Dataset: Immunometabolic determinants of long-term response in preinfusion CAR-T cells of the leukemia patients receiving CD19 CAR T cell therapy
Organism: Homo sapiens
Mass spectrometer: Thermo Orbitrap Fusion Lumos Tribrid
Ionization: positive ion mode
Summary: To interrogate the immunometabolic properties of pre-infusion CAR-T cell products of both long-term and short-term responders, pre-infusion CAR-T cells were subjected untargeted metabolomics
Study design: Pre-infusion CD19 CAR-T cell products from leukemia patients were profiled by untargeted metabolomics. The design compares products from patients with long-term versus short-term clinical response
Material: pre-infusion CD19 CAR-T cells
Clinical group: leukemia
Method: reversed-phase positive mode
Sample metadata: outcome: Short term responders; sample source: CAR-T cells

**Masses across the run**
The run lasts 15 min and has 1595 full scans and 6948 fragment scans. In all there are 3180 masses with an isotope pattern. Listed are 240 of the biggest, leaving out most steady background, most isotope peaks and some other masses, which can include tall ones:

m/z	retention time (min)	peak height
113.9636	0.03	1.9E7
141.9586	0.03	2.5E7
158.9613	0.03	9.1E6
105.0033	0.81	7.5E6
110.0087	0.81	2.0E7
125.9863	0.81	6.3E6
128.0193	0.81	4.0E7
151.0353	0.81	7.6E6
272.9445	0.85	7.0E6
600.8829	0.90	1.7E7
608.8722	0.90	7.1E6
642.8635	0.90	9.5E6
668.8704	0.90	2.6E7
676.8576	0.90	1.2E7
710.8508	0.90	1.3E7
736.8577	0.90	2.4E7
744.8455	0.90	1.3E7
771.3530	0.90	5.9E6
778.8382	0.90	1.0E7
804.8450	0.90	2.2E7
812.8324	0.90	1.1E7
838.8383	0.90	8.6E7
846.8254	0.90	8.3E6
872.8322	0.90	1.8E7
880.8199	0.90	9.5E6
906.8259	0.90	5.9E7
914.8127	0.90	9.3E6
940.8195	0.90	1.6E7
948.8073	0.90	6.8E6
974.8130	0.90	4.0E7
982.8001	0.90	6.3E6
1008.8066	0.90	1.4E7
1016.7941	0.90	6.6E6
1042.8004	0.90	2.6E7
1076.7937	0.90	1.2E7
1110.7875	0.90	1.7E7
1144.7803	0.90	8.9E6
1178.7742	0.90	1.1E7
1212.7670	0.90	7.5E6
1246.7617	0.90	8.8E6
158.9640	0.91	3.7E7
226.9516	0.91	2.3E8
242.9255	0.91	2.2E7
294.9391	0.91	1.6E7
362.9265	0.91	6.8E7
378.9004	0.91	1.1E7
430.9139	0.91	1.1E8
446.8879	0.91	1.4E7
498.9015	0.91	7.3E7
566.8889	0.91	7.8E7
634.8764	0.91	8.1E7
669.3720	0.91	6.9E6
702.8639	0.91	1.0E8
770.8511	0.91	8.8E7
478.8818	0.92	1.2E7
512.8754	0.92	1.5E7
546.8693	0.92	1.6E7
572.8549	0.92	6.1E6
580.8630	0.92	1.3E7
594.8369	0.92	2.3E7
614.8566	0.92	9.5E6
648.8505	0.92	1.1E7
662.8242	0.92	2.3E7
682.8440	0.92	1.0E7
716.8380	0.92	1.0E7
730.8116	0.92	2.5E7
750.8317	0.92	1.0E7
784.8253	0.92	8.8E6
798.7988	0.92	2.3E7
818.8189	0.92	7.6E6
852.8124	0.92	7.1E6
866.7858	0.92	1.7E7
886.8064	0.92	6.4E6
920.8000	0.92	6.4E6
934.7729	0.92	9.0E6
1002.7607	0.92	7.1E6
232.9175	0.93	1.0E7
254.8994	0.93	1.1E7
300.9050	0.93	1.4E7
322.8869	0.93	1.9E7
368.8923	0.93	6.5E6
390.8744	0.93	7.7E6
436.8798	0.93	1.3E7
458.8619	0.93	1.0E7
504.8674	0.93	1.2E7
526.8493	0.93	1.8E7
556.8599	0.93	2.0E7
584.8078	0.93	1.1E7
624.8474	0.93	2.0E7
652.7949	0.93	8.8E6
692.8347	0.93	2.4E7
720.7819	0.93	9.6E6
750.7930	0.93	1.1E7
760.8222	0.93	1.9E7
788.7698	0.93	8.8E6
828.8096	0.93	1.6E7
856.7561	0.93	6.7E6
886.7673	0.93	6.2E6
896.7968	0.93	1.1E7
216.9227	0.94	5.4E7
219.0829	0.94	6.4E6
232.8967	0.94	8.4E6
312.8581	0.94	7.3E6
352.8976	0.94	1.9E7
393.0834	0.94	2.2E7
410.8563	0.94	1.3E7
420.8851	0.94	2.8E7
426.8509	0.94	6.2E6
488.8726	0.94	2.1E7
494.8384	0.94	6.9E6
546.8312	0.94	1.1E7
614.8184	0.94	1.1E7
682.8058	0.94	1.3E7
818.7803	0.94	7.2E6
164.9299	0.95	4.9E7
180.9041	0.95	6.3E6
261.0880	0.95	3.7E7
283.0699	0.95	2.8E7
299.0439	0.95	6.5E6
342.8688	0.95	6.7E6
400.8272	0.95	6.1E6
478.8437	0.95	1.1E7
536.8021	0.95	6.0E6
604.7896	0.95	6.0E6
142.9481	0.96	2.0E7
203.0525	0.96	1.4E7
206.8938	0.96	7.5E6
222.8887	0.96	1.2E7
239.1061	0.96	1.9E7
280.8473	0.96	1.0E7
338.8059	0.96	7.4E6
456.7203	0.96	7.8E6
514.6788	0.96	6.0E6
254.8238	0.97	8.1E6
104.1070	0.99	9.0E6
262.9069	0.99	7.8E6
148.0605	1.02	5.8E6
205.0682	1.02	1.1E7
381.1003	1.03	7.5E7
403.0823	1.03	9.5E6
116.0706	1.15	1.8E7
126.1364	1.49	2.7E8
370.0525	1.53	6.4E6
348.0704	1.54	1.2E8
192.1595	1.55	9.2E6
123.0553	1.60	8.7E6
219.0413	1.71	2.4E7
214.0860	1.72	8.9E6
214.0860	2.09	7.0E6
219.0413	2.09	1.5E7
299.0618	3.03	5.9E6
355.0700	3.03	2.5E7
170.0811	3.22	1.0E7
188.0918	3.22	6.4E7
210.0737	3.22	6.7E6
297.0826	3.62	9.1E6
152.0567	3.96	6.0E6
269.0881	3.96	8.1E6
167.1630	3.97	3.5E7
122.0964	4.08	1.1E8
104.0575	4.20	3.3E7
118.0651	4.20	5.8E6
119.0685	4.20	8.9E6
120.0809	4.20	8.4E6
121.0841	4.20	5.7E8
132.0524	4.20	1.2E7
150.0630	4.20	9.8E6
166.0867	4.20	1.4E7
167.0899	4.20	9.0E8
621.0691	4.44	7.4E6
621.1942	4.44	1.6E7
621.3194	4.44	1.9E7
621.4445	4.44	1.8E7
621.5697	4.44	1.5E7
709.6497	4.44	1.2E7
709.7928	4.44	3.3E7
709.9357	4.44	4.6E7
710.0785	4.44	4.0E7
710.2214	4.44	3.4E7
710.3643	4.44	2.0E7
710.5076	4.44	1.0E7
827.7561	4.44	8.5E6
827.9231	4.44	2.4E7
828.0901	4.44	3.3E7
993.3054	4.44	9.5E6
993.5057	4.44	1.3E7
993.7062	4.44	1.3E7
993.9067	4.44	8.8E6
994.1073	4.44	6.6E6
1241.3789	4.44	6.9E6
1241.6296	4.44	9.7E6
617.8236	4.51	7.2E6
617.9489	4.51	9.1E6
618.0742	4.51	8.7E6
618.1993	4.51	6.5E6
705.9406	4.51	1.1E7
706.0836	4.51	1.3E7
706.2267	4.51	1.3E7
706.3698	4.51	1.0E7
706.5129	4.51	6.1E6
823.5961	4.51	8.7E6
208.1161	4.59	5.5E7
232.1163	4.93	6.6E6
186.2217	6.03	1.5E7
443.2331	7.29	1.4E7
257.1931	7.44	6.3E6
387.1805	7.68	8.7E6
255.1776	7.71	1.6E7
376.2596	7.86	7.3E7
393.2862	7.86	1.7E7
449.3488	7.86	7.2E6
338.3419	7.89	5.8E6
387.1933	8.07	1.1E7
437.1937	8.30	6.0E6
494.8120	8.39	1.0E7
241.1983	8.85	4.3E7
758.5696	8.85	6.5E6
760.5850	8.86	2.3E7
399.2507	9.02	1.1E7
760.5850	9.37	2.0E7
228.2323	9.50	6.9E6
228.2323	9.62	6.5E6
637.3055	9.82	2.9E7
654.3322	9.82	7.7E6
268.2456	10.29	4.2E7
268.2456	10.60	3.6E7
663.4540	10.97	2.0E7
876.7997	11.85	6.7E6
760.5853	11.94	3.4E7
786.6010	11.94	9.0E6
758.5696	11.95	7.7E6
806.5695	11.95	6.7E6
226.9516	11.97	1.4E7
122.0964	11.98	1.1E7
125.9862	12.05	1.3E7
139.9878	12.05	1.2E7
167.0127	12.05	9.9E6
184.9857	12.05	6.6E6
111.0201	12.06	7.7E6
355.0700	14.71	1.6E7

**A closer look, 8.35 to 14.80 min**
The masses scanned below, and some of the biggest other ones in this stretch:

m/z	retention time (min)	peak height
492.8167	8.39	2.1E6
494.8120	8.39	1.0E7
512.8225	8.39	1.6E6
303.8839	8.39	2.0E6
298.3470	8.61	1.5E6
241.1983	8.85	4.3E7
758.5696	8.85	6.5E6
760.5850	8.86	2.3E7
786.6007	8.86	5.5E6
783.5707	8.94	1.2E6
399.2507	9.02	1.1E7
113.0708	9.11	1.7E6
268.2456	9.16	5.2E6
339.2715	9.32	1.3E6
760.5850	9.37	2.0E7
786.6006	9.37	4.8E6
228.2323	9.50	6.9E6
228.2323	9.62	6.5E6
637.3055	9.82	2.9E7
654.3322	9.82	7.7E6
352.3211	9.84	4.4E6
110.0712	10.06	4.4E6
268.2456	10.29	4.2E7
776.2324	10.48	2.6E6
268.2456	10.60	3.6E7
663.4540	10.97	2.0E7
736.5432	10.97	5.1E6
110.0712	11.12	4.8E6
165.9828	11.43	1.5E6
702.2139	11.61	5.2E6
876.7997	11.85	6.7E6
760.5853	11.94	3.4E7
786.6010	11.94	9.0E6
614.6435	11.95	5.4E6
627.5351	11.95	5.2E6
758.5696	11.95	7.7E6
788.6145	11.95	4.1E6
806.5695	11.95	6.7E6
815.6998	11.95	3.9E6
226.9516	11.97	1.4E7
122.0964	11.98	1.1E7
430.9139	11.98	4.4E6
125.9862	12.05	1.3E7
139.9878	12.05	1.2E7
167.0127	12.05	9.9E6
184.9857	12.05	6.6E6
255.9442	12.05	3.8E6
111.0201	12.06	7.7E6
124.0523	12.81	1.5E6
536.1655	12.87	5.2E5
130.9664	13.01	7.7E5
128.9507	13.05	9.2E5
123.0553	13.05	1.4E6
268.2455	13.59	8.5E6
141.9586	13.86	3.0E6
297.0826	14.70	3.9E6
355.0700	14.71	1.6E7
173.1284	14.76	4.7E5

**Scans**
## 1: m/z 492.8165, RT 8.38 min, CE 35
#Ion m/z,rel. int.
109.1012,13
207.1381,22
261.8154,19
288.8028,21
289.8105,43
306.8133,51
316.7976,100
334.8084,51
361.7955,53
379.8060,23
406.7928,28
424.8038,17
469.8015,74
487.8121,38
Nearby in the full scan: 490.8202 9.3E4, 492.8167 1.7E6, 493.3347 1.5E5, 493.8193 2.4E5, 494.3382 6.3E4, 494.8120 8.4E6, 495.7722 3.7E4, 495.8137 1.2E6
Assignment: Likely inorganic or metal-containing ion.

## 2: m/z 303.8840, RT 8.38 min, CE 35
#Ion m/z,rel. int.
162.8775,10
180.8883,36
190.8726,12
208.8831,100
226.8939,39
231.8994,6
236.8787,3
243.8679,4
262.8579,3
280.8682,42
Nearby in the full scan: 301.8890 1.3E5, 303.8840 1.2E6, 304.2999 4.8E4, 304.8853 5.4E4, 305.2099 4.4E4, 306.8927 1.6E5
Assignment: Likely inorganic or metal-containing ion.

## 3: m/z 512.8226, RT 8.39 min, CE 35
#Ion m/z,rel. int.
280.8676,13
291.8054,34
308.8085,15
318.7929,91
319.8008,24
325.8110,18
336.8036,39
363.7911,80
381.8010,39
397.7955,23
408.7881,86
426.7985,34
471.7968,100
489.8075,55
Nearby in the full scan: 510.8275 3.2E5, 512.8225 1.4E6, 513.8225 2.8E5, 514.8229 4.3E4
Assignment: Likely inorganic or metal-containing ion.

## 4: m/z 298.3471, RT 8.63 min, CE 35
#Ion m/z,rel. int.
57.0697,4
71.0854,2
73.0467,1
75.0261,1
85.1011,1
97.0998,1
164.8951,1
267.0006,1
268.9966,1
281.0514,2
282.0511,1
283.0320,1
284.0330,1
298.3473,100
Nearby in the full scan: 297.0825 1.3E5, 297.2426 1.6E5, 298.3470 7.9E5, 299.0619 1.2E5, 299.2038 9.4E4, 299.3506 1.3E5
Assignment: Best ion formula, uncertain: C20H44N+.

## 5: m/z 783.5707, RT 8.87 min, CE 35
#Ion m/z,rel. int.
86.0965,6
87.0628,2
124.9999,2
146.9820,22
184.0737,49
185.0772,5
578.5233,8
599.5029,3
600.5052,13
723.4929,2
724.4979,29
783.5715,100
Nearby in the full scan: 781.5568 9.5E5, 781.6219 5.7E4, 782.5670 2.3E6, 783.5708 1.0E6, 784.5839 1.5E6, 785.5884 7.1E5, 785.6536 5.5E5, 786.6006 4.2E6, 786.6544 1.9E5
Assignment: Neutral losses: C3H9N to 724.4979. Low-mass fragments fit 86.0965 C5H12N+.

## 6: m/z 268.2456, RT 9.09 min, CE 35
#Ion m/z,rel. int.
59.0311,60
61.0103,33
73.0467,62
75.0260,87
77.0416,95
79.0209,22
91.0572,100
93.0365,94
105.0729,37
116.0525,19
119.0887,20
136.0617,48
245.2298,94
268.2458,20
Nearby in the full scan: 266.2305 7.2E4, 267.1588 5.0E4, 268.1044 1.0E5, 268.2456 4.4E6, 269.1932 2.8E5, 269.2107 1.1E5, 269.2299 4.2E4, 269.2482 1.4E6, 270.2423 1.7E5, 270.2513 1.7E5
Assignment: No confident match or formula.

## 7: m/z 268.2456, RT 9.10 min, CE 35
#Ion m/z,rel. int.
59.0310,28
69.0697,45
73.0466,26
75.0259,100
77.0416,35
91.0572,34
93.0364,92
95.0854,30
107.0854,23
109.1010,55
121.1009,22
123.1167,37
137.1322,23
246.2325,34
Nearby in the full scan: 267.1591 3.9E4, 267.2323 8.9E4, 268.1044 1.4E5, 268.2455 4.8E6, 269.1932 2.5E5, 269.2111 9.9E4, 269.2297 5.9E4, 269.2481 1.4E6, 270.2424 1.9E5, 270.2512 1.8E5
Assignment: Unassigned.

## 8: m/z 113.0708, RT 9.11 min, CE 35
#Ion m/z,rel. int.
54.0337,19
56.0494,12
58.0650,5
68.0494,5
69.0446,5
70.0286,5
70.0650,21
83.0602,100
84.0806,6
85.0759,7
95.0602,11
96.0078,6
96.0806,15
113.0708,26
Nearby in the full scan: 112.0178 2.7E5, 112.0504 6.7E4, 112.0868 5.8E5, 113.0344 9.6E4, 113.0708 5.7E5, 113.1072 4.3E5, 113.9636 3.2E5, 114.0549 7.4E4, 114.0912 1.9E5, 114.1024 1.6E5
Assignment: Likely formula C5H8N2O ([M+H]+, ion C5H9N2O+). The spectrum may be mixed.
Peaks:
- 54.0337: C3H4N+ loss of C2H5NO
- 56.0494: C3H6N+ loss of C2H3NO
- 58.0650: C3H8N+ loss of C2HNO
- 68.0494: C4H6N+ loss of CH3NO
- 69.0446: C3H5N2+ loss of C2H4O
- 70.0286: C3H4NO+ loss of C2H5N
- 70.0650: C4H8N+ loss of HNCO
- 83.0602: C4H7N2+ loss of CH2O
- 85.0759: C4H9N2+ loss of CO
- 95.0602: C5H7N2+ loss of H2O
- 113.0708: C5H9N2O+ (precursor)

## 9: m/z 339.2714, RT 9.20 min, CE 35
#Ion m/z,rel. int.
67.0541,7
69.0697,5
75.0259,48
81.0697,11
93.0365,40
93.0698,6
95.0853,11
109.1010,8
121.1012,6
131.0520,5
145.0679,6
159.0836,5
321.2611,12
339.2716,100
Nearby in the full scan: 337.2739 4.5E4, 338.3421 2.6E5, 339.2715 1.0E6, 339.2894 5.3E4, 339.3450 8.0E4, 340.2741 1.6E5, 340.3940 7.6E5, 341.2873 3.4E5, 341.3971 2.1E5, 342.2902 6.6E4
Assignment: Neutral losses: H2O to 321.2611. Candidate ion formulas, none certain: C21H39OS+ 0.89. Under C21H39OS+: fragments: 321.2611 C21H37S+, 159.0836 C8H15OS+, 145.0679 C7H13OS+, 131.0520 C6H11OS+, 121.1012 C9H13+, 109.1010 C8H13+, 95.0853 C7H11+, 93.0698 C7H9+, 93.0365 C3H9OS+, 81.0697 C6H9+, 75.0259 C3H7S+, 69.0697 C5H9+, 67.0541 C5H7+.

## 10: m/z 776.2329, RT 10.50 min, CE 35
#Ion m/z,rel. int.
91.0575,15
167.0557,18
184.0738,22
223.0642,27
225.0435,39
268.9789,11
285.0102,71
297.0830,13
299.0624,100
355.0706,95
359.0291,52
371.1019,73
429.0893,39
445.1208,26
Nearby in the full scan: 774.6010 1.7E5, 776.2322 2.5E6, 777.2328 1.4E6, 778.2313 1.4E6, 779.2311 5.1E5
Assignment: Likely siloxane background ion.

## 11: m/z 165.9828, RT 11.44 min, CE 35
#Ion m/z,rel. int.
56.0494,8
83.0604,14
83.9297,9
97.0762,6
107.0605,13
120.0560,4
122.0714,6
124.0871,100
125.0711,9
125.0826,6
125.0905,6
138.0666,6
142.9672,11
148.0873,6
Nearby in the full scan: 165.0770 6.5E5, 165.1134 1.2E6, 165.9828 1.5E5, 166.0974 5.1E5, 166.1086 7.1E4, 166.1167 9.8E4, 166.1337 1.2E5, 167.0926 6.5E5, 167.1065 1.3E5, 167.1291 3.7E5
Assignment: No annotation. The spectrum may be mixed.

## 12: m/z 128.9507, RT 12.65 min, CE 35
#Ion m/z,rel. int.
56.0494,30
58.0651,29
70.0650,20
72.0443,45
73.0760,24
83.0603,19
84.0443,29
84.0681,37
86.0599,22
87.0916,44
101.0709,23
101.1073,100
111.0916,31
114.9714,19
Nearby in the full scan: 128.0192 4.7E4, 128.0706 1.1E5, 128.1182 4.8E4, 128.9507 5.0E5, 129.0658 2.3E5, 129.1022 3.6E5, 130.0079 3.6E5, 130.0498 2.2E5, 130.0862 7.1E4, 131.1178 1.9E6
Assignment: No annotation. The spectrum may be mixed.

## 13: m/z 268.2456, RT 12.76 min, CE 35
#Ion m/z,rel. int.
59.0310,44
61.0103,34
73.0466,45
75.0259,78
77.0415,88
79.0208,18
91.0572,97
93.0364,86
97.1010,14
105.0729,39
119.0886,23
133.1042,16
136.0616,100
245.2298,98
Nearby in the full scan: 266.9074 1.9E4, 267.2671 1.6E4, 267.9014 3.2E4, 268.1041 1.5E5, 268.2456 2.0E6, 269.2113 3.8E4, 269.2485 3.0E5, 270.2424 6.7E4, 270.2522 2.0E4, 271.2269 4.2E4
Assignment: Unassigned.

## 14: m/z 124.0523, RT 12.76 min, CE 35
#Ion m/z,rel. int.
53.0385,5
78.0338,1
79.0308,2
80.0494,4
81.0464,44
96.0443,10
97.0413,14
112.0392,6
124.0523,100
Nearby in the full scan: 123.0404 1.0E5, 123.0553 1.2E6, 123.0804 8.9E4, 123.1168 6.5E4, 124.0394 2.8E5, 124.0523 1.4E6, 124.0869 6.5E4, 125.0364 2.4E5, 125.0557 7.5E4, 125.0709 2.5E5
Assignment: Neutral losses: HCN to 97.0413, HNCO to 81.0464. Low-mass fragments fit 96.0443 C5H6NO+, 80.0494 C5H6N+, 53.0385 C4H5+. Candidate ion formulas, none certain: C3H11NO2P+ 0.12.

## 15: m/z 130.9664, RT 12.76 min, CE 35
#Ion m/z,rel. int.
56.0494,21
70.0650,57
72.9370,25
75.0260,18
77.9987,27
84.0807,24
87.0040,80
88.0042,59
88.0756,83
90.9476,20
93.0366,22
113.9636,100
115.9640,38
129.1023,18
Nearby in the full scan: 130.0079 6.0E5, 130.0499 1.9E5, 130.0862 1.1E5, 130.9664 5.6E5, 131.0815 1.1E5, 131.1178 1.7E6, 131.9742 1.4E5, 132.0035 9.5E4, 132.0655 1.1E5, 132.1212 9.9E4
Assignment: No annotation. The spectrum may be mixed.

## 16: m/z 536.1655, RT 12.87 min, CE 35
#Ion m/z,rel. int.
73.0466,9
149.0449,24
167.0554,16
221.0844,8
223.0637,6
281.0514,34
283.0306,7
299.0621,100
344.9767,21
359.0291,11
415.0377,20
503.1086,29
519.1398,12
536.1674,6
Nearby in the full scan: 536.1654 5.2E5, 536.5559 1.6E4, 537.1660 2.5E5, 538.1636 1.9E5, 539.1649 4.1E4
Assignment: Neutral losses: NH3 to 519.1398. Low-mass fragments fit 149.0449 C5H9O5+.

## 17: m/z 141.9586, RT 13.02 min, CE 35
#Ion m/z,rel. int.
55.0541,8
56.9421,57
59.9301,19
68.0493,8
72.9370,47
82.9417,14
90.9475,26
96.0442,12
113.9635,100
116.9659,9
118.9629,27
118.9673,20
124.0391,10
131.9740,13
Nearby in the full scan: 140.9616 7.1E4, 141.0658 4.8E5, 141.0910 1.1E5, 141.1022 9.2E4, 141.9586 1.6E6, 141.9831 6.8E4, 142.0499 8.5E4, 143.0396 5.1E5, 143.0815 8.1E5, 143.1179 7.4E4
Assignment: Probably not a sample metabolite as such: iron adduct ion, FeC3H4NO2+.

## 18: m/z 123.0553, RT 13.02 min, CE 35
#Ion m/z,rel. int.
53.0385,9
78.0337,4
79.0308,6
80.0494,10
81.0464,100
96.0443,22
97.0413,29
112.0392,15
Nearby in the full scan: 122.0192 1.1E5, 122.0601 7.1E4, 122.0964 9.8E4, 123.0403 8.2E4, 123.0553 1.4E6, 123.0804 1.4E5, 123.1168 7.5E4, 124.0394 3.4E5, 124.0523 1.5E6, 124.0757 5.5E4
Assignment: Composition C6H7N2O+; not identified further. Much of the strong signal is not assigned to this ion.

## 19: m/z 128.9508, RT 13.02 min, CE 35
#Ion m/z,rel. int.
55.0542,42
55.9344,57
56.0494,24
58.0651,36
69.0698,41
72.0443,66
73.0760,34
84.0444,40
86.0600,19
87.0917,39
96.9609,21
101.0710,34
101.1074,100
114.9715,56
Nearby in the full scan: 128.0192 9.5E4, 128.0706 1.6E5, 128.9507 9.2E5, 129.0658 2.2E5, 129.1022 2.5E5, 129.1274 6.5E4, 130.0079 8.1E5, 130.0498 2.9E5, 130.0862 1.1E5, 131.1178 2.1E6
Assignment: Best ion formula, uncertain: C2H3Cl2O2+. This spectrum alone may not be enough to confirm it. Much of the strong signal is not assigned to this ion.

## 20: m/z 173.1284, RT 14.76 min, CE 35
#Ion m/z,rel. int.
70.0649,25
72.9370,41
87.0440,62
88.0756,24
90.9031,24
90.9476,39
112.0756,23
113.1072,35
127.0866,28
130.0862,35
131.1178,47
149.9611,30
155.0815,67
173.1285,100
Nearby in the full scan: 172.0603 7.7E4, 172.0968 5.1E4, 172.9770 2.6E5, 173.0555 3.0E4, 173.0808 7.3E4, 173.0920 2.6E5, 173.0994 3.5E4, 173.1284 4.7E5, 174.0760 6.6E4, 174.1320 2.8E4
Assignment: Best ion formula, uncertain: C8H17N2O2+. This spectrum alone may not be enough to confirm it. The spectrum may be mixed.
Peaks:
- 70.0649: C4H8N+ loss of C4H9NO2
- 87.0440: C4H7O2+ loss of C4H10N2
- 88.0756: C4H10NO+ loss of C4H7NO
- 112.0756: C6H10NO+ loss of C2H7NO
- 113.1072: C6H13N2+ loss of C2H4O2
- 127.0866: C6H11N2O+ loss of C2H6O
- 130.0862: C6H12NO2+ loss of C2H5N
- 131.1178: C6H15N2O+ loss of C2H2O
- 173.1285: C8H17N2O2+ (precursor)
Structure candidates for C8H16N2O2 [M+H]+, most likely first:
- 2-piperazin-1-ylethyl acetate, CC(=O)OCCN1CCNCC1 18%
- 1-[4-(2-hydroxyethyl)piperazin-1-yl]ethanone, CC(=O)N1CCN(CCO)CC1 4%
- other 78%

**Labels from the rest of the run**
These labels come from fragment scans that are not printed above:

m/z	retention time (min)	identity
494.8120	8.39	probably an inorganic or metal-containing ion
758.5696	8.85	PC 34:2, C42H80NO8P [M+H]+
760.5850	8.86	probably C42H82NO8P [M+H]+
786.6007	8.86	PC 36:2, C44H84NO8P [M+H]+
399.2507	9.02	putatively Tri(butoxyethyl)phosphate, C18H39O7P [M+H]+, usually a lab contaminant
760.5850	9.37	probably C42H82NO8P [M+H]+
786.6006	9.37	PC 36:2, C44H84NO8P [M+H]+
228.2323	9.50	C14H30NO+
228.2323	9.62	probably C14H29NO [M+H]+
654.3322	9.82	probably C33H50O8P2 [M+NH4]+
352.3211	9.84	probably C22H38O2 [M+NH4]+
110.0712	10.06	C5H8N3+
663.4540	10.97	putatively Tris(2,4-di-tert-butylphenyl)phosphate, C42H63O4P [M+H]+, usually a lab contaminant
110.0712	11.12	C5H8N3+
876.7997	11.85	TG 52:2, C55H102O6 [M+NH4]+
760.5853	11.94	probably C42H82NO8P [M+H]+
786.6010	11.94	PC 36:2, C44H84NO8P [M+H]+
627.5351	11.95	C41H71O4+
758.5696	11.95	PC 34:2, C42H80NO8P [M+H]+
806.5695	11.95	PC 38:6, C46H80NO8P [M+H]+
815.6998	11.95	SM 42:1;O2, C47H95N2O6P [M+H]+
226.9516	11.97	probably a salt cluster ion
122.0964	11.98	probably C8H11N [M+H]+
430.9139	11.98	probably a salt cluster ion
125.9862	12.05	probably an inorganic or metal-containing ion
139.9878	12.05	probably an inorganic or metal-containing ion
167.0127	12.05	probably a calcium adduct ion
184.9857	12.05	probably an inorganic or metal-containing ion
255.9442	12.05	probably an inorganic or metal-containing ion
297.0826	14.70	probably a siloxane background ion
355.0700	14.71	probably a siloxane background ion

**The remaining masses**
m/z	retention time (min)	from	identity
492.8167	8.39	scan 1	probably an inorganic or metal-containing ion
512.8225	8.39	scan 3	probably an inorganic or metal-containing ion
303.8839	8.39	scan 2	probably an inorganic or metal-containing ion
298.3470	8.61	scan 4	tentatively C20H44N+
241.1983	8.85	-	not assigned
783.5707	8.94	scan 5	not assigned
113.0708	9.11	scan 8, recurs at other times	probably C5H8N2O [M+H]+ (the spectrum may be mixed) (perhaps background, or a peak's tail)
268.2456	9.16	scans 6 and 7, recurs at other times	not assigned (perhaps background, or a peak's tail)
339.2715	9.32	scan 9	not assigned
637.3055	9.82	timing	probably [M+H]+ of the molecule that gives 654.3322 (C33H50O8P2)
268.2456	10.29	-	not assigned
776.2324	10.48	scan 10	probably a siloxane background ion
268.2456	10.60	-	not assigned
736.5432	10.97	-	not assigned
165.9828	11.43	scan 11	not assigned
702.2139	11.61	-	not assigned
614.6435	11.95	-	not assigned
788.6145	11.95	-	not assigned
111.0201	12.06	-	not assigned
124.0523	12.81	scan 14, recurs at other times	not assigned (perhaps background, or a peak's tail)
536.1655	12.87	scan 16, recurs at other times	not assigned (perhaps background, or a peak's tail)
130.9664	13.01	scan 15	not assigned
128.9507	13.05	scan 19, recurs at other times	tentatively C2H3Cl2O2+ (the spectrum may be mixed) (perhaps background, or a peak's tail)
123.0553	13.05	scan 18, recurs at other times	probably C6H7N2O+ (the spectrum may be mixed) (perhaps background, or a peak's tail)
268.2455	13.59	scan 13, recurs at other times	not assigned (perhaps background, or a peak's tail)
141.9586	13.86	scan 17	probably an iron adduct ion
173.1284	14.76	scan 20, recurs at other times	tentatively C8H17N2O2+ (the spectrum may be mixed) (perhaps background, or a peak's tail)

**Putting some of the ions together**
- At 9.82 min, 2 masses probably come from one molecule, C33H50O8P2: 654.3322 [M+NH4]+ and 637.3055 [M+H]+.